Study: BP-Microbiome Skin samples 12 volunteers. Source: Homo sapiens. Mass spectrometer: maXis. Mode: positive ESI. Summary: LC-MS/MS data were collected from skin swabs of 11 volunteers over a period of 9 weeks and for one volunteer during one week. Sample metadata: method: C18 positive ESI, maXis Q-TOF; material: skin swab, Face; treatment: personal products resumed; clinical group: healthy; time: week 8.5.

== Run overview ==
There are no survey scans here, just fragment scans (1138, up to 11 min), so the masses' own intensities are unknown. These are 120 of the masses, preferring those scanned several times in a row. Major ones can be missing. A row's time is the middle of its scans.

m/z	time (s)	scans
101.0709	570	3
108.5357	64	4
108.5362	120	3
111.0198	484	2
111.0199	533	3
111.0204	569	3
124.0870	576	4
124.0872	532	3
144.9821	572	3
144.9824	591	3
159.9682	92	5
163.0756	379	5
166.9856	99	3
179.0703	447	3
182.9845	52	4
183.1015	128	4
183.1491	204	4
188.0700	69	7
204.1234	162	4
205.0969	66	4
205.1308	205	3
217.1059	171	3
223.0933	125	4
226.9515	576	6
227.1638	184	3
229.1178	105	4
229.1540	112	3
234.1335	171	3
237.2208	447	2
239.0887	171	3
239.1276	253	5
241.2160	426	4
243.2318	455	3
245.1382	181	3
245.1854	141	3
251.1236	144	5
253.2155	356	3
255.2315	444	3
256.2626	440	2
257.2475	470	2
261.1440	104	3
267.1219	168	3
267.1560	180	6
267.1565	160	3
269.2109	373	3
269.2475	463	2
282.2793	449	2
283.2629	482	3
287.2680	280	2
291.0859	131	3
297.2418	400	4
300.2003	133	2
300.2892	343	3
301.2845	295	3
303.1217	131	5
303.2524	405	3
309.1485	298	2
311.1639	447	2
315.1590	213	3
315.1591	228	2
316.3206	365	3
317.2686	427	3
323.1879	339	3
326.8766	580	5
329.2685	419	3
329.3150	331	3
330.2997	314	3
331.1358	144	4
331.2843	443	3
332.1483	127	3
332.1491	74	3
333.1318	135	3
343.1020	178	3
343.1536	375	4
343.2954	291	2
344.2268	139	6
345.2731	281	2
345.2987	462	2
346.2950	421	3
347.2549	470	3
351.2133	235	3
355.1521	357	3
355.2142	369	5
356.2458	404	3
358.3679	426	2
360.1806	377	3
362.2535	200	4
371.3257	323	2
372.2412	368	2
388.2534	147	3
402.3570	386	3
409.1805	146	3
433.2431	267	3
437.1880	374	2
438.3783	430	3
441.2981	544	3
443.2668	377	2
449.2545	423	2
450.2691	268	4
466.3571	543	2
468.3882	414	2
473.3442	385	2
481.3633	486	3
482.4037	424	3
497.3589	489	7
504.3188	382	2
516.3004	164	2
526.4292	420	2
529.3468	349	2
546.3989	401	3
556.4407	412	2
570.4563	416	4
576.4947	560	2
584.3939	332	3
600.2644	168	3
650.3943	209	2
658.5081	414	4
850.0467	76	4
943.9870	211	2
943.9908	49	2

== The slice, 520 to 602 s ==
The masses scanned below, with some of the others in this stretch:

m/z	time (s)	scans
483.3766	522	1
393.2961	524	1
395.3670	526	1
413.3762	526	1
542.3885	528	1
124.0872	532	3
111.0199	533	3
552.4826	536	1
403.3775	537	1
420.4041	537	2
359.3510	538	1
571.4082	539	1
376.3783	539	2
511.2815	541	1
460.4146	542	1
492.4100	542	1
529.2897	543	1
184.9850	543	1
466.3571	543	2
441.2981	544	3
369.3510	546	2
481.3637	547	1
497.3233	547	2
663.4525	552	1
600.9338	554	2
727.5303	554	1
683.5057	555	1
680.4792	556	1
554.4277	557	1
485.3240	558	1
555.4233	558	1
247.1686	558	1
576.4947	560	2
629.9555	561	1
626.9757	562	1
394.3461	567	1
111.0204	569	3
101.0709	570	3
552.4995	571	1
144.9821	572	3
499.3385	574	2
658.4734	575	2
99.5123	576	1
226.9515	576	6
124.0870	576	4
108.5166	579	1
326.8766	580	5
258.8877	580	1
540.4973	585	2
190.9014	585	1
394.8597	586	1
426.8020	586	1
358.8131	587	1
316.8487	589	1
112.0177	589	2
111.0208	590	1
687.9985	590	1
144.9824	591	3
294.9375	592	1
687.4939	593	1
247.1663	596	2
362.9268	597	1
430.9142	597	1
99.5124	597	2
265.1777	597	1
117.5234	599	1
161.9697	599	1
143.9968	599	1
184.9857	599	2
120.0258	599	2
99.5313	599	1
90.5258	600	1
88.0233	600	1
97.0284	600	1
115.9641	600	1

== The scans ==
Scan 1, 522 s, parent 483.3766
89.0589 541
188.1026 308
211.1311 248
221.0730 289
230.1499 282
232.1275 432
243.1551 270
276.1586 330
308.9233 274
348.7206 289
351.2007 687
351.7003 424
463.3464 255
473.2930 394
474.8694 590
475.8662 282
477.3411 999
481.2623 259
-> Fragments with one fitting formula: 89.0589 C4H9O2+.

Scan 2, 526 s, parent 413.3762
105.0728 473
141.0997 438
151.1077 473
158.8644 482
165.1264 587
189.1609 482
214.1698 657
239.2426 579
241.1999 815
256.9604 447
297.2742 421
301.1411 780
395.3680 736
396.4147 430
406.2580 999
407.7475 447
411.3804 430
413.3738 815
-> The ion is C29H49O+. A better scan would help confirm this. Much of the strong signal is not assigned to this ion.

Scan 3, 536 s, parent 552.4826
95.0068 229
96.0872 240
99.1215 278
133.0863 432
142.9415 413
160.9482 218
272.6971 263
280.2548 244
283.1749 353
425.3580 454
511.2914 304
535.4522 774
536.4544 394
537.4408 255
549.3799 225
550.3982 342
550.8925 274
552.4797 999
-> Ion formula probably C30H66NO7+. A better scan would help confirm this. Much of the strong signal is not assigned to this ion.

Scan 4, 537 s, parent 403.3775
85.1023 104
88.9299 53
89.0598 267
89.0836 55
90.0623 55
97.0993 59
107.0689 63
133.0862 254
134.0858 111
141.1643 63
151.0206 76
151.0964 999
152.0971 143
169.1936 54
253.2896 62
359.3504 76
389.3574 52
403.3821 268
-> Tentatively 2-[2-(2-octadecoxyethoxy)ethoxy]ethanol, CCCCCCCCCCCCCCCCCCOCCOCCOCCO or a related isomer (C24H50O4, [M+H]+). (p = 0.64). Class: Organooxygen compounds.
Peak assignments: 85.1023 C6H13+; 107.0689 C4H11O3+; 141.1643 C10H21+; 151.0964 C6H15O4+; 169.1936 C12H25+; 253.2896 C18H37+; 359.3504 C22H47O3+ (C2H4O lost); 403.3821 precursor

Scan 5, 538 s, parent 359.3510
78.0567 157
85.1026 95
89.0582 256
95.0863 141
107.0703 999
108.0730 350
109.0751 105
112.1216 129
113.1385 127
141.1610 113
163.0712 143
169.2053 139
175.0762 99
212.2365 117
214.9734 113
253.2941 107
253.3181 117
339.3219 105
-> The ion is C22H47O3+. This ion alone may not settle the call. Much of the strong signal is not assigned to this ion.

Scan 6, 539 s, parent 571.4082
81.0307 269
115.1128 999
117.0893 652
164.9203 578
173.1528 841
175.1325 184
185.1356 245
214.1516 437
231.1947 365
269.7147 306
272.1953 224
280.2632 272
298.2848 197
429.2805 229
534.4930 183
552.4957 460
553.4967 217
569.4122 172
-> Fragments with one fitting formula: 115.1128 C7H15O+.

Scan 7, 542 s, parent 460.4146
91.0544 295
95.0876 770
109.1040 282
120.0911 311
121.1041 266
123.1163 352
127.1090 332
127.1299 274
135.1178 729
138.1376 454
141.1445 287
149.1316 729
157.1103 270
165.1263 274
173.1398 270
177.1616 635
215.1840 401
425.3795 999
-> Ion formula probably C30H54NO2+. Much of the strong signal is not assigned to this ion.

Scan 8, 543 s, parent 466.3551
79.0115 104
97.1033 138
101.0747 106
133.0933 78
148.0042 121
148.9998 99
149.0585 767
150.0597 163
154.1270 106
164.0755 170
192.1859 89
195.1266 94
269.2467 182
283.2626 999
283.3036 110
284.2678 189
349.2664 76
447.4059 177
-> Ion formula probably C27H48NO5+. A better scan would help confirm this. (p = 0.70).
Peak assignments: 149.0585 C9H9O2+; 269.2467 C17H33O2+; 283.2626 C18H35O2+

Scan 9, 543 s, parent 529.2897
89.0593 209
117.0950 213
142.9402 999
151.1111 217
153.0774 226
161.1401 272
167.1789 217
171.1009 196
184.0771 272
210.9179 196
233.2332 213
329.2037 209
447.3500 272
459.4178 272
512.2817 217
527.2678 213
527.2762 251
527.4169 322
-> Fragments with one fitting formula: 167.1789 C12H23+, 161.1401 C6H17N4O+, 89.0593 C4H9O2+.

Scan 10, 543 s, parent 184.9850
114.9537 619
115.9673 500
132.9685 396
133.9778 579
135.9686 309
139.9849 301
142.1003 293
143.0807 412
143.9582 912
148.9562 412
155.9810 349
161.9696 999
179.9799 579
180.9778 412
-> Likely inorganic or metal-containing ion. (p = 0.80)

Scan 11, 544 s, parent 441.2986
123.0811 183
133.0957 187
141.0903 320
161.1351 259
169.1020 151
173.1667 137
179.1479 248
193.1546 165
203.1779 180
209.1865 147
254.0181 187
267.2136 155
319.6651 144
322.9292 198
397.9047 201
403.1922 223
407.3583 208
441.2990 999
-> Ion formula probably C26H42NaO4+. This ion alone may not settle the call. Much of the strong signal is not assigned to this ion.

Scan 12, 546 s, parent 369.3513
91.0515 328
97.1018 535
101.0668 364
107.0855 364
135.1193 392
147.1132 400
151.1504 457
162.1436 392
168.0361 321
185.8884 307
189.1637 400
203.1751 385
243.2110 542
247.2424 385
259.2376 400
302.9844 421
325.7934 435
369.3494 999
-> Fragments with one fitting formula: 107.0855 C8H11+, 97.1018 C7H13+.

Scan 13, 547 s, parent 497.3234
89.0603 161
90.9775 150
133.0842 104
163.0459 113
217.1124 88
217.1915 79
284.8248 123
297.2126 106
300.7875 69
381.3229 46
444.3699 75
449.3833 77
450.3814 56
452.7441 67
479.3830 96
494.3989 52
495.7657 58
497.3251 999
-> Ion formula probably C29H46NaO5+. This ion alone may not settle the call.

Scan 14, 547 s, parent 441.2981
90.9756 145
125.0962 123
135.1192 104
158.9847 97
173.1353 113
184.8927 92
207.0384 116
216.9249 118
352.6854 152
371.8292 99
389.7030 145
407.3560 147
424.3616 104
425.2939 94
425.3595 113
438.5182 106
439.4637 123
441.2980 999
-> Ion formula probably C26H42NaO4+. This ion alone may not settle the call. Much of the strong signal is not assigned to this ion.

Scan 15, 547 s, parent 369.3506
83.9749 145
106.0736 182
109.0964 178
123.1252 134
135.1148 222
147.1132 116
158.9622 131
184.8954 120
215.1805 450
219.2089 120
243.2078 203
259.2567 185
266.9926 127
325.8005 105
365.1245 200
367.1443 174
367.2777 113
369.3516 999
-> Ion formula probably C27H45+. The call may need more than this one scan. Much of the strong signal is not assigned to this ion.

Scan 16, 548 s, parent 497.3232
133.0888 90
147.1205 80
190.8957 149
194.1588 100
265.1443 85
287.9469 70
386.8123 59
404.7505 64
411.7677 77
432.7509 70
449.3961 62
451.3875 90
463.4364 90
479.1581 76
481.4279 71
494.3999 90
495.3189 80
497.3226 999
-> Ion formula probably C29H46NaO5+. This ion alone may not settle the call.

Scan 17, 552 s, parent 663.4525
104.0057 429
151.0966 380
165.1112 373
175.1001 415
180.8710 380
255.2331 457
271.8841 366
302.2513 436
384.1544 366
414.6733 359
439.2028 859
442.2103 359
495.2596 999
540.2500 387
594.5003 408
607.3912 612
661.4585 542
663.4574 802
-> Ion formula probably C42H64O4P+. A better scan would help confirm this. Much of the strong signal is not assigned to this ion.

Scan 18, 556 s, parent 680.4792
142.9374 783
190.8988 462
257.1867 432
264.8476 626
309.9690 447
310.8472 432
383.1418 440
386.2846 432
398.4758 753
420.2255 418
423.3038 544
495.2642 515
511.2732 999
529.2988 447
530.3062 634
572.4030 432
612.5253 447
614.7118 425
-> Ion formula probably C42H67NO4P+. A better scan would help confirm this. Much of the strong signal is not assigned to this ion.

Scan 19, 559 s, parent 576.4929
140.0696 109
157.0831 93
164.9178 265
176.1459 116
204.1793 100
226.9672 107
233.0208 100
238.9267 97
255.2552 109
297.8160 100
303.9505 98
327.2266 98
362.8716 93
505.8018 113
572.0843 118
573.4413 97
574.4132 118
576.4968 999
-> Ion formula probably C34H67NNaO4+. This ion alone may not settle the call.

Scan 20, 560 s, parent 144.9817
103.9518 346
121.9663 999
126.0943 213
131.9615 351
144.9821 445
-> Ion formula probably C5H2N2NaS+. A better scan would help confirm this. Much of the strong signal is not assigned to this ion.

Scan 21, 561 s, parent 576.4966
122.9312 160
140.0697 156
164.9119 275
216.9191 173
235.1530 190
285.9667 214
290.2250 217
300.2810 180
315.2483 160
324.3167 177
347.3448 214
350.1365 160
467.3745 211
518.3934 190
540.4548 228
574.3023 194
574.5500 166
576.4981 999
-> Ion formula probably C34H67NNaO4+. This ion alone may not settle the call. Much of the strong signal is not assigned to this ion.

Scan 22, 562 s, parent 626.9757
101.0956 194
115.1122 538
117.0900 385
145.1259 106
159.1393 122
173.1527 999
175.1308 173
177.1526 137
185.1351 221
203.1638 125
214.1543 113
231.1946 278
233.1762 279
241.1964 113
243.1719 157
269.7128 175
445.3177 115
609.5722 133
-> No confident match or formula.

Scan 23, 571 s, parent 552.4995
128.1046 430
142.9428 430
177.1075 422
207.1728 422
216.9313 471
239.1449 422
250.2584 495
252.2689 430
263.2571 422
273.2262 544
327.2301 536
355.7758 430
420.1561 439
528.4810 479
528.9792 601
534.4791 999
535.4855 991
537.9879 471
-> Ion formula probably C34H66NO4+. A better scan would help confirm this. Much of the strong signal is not assigned to this ion.

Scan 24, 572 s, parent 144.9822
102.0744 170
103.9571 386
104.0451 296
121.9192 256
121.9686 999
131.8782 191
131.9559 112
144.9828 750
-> Likely inorganic or metal-containing ion. (p = 0.80)

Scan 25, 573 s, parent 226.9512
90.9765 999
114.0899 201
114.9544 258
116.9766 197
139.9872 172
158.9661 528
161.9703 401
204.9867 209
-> Likely salt cluster ion. A better scan would help confirm this. (p = 0.78)

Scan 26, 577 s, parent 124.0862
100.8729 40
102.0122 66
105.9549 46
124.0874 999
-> Ion formula probably C6H10N3+. A better scan would help confirm this.

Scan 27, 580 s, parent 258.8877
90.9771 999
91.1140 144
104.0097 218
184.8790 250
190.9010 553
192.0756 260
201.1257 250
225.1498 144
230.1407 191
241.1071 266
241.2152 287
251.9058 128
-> Likely inorganic or metal-containing ion. A better scan would help confirm this. (p = 0.78)

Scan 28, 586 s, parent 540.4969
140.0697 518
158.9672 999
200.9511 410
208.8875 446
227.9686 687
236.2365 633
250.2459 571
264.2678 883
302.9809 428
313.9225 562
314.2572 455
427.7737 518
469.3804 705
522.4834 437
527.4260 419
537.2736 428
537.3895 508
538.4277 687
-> Ion formula probably C33H66NO4+. Much of the strong signal is not assigned to this ion.

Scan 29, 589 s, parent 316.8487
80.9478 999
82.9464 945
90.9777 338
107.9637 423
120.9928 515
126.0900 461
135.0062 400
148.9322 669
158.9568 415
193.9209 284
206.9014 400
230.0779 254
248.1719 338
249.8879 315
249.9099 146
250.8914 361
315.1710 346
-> Likely inorganic or metal-containing ion. A better scan would help confirm this. (p = 0.75)

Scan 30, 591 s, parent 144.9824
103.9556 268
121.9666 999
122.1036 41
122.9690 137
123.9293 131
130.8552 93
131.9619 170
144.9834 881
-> Ion formula probably C5H2N2NaS+. A better scan would help confirm this. Much of the strong signal is not assigned to this ion.

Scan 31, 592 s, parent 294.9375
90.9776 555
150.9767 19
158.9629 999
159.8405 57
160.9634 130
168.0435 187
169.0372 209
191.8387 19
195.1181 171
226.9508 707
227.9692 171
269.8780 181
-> Likely salt cluster ion. A better scan would help confirm this. (p = 0.73)

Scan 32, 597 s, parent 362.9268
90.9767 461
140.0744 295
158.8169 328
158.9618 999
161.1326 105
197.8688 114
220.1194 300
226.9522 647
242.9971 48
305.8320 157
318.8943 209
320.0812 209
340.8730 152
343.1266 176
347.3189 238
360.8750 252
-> Likely salt cluster ion. A better scan would help confirm this. (p = 0.78)

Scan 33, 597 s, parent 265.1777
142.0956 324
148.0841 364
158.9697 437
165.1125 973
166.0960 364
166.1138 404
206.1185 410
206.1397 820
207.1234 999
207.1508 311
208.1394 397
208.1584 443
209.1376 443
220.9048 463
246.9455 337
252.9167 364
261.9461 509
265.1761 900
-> Ion formula probably C12H21N6O+. This ion alone may not settle the call.

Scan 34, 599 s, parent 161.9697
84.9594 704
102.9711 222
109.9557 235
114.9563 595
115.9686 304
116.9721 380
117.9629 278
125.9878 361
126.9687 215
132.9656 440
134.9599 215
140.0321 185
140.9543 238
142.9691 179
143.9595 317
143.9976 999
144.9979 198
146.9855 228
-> Likely inorganic or metal-containing ion. A better scan would help confirm this. (p = 0.78)

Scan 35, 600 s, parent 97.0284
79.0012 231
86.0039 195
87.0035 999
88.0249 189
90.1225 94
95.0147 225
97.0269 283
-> Ion C5H5O2+, likely [M+H]+ of C5H4O2; structure open. Much of the strong signal is not assigned to this ion.

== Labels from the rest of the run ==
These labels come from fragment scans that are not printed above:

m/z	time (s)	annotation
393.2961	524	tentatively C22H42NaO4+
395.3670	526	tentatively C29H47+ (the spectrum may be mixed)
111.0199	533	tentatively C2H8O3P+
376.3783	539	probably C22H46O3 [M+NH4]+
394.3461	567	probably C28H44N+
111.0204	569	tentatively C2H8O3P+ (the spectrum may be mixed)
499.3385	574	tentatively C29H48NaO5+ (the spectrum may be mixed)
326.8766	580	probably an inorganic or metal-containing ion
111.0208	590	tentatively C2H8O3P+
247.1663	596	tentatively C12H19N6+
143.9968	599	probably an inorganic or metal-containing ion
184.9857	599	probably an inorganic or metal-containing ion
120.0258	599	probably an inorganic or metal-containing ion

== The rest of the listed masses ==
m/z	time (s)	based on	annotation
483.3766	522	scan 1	no label
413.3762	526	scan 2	probably C29H49O+ (the spectrum may be mixed)
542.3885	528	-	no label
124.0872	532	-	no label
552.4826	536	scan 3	tentatively C30H66NO7+ (the spectrum may be mixed)
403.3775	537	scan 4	tentatively 2-[2-(2-octadecoxyethoxy)ethoxy]ethanol or an isomer, C24H50O4 [M+H]+, usually a lab contaminant
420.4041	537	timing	probably [M+NH4]+ of the molecule that gives 403.3775 (tentatively 2-[2-(2-octadecoxyethoxy)ethoxy]ethanol or an isomer), usually a lab contaminant
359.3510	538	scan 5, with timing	probably [M+H]+ of the molecule that gives 376.3783 (C22H46O3)
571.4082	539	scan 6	no label
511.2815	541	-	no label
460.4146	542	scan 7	tentatively C30H54NO2+ (the spectrum may be mixed)
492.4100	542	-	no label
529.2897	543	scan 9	no label
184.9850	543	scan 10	probably an inorganic or metal-containing ion
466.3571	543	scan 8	tentatively C27H48NO5+
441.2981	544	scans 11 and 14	tentatively C26H42NaO4+ (the spectrum may be mixed)
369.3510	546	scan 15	tentatively C27H45+ (the spectrum may be mixed)
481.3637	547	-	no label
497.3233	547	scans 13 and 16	tentatively C29H46NaO5+
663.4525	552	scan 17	tentatively C42H64O4P+ (the spectrum may be mixed)
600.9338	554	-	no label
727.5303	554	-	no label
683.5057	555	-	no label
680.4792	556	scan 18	tentatively C42H67NO4P+ (the spectrum may be mixed)
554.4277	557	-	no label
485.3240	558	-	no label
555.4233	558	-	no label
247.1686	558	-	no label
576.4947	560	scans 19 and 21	tentatively C34H67NNaO4+
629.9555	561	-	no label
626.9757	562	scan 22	no label
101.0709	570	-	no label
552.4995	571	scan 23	tentatively C34H66NO4+ (the spectrum may be mixed)
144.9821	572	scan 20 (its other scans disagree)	tentatively C5H2N2NaS+ (the spectrum may be mixed)
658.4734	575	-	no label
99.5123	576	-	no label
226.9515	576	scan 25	probably a salt cluster ion
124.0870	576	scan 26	tentatively C6H10N3+
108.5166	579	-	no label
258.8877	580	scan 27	probably an inorganic or metal-containing ion
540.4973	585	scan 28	tentatively C33H66NO4+ (the spectrum may be mixed)
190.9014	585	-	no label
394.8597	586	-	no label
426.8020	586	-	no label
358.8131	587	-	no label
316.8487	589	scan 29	probably an inorganic or metal-containing ion
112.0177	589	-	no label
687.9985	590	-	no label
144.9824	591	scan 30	tentatively C5H2N2NaS+ (the spectrum may be mixed)
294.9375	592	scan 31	probably a salt cluster ion
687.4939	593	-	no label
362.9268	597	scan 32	probably a salt cluster ion
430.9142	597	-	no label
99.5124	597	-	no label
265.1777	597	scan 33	tentatively C12H21N6O+
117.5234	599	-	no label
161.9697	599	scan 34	probably an inorganic or metal-containing ion
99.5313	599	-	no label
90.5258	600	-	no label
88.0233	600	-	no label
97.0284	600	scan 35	probably C5H4O2 [M+H]+ (the spectrum may be mixed)
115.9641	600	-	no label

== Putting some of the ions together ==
- At 537 s, 2 masses probably come from one molecule, tentatively 2-[2-(2-octadecoxyethoxy)ethoxy]ethanol or an isomer (C24H50O4), usually a lab contaminant: 403.3775 [M+H]+ and 420.4041 [M+NH4]+.
- At 539 s, 2 masses probably come from one molecule, C22H46O3: 376.3783 [M+NH4]+ and 359.3510 [M+H]+.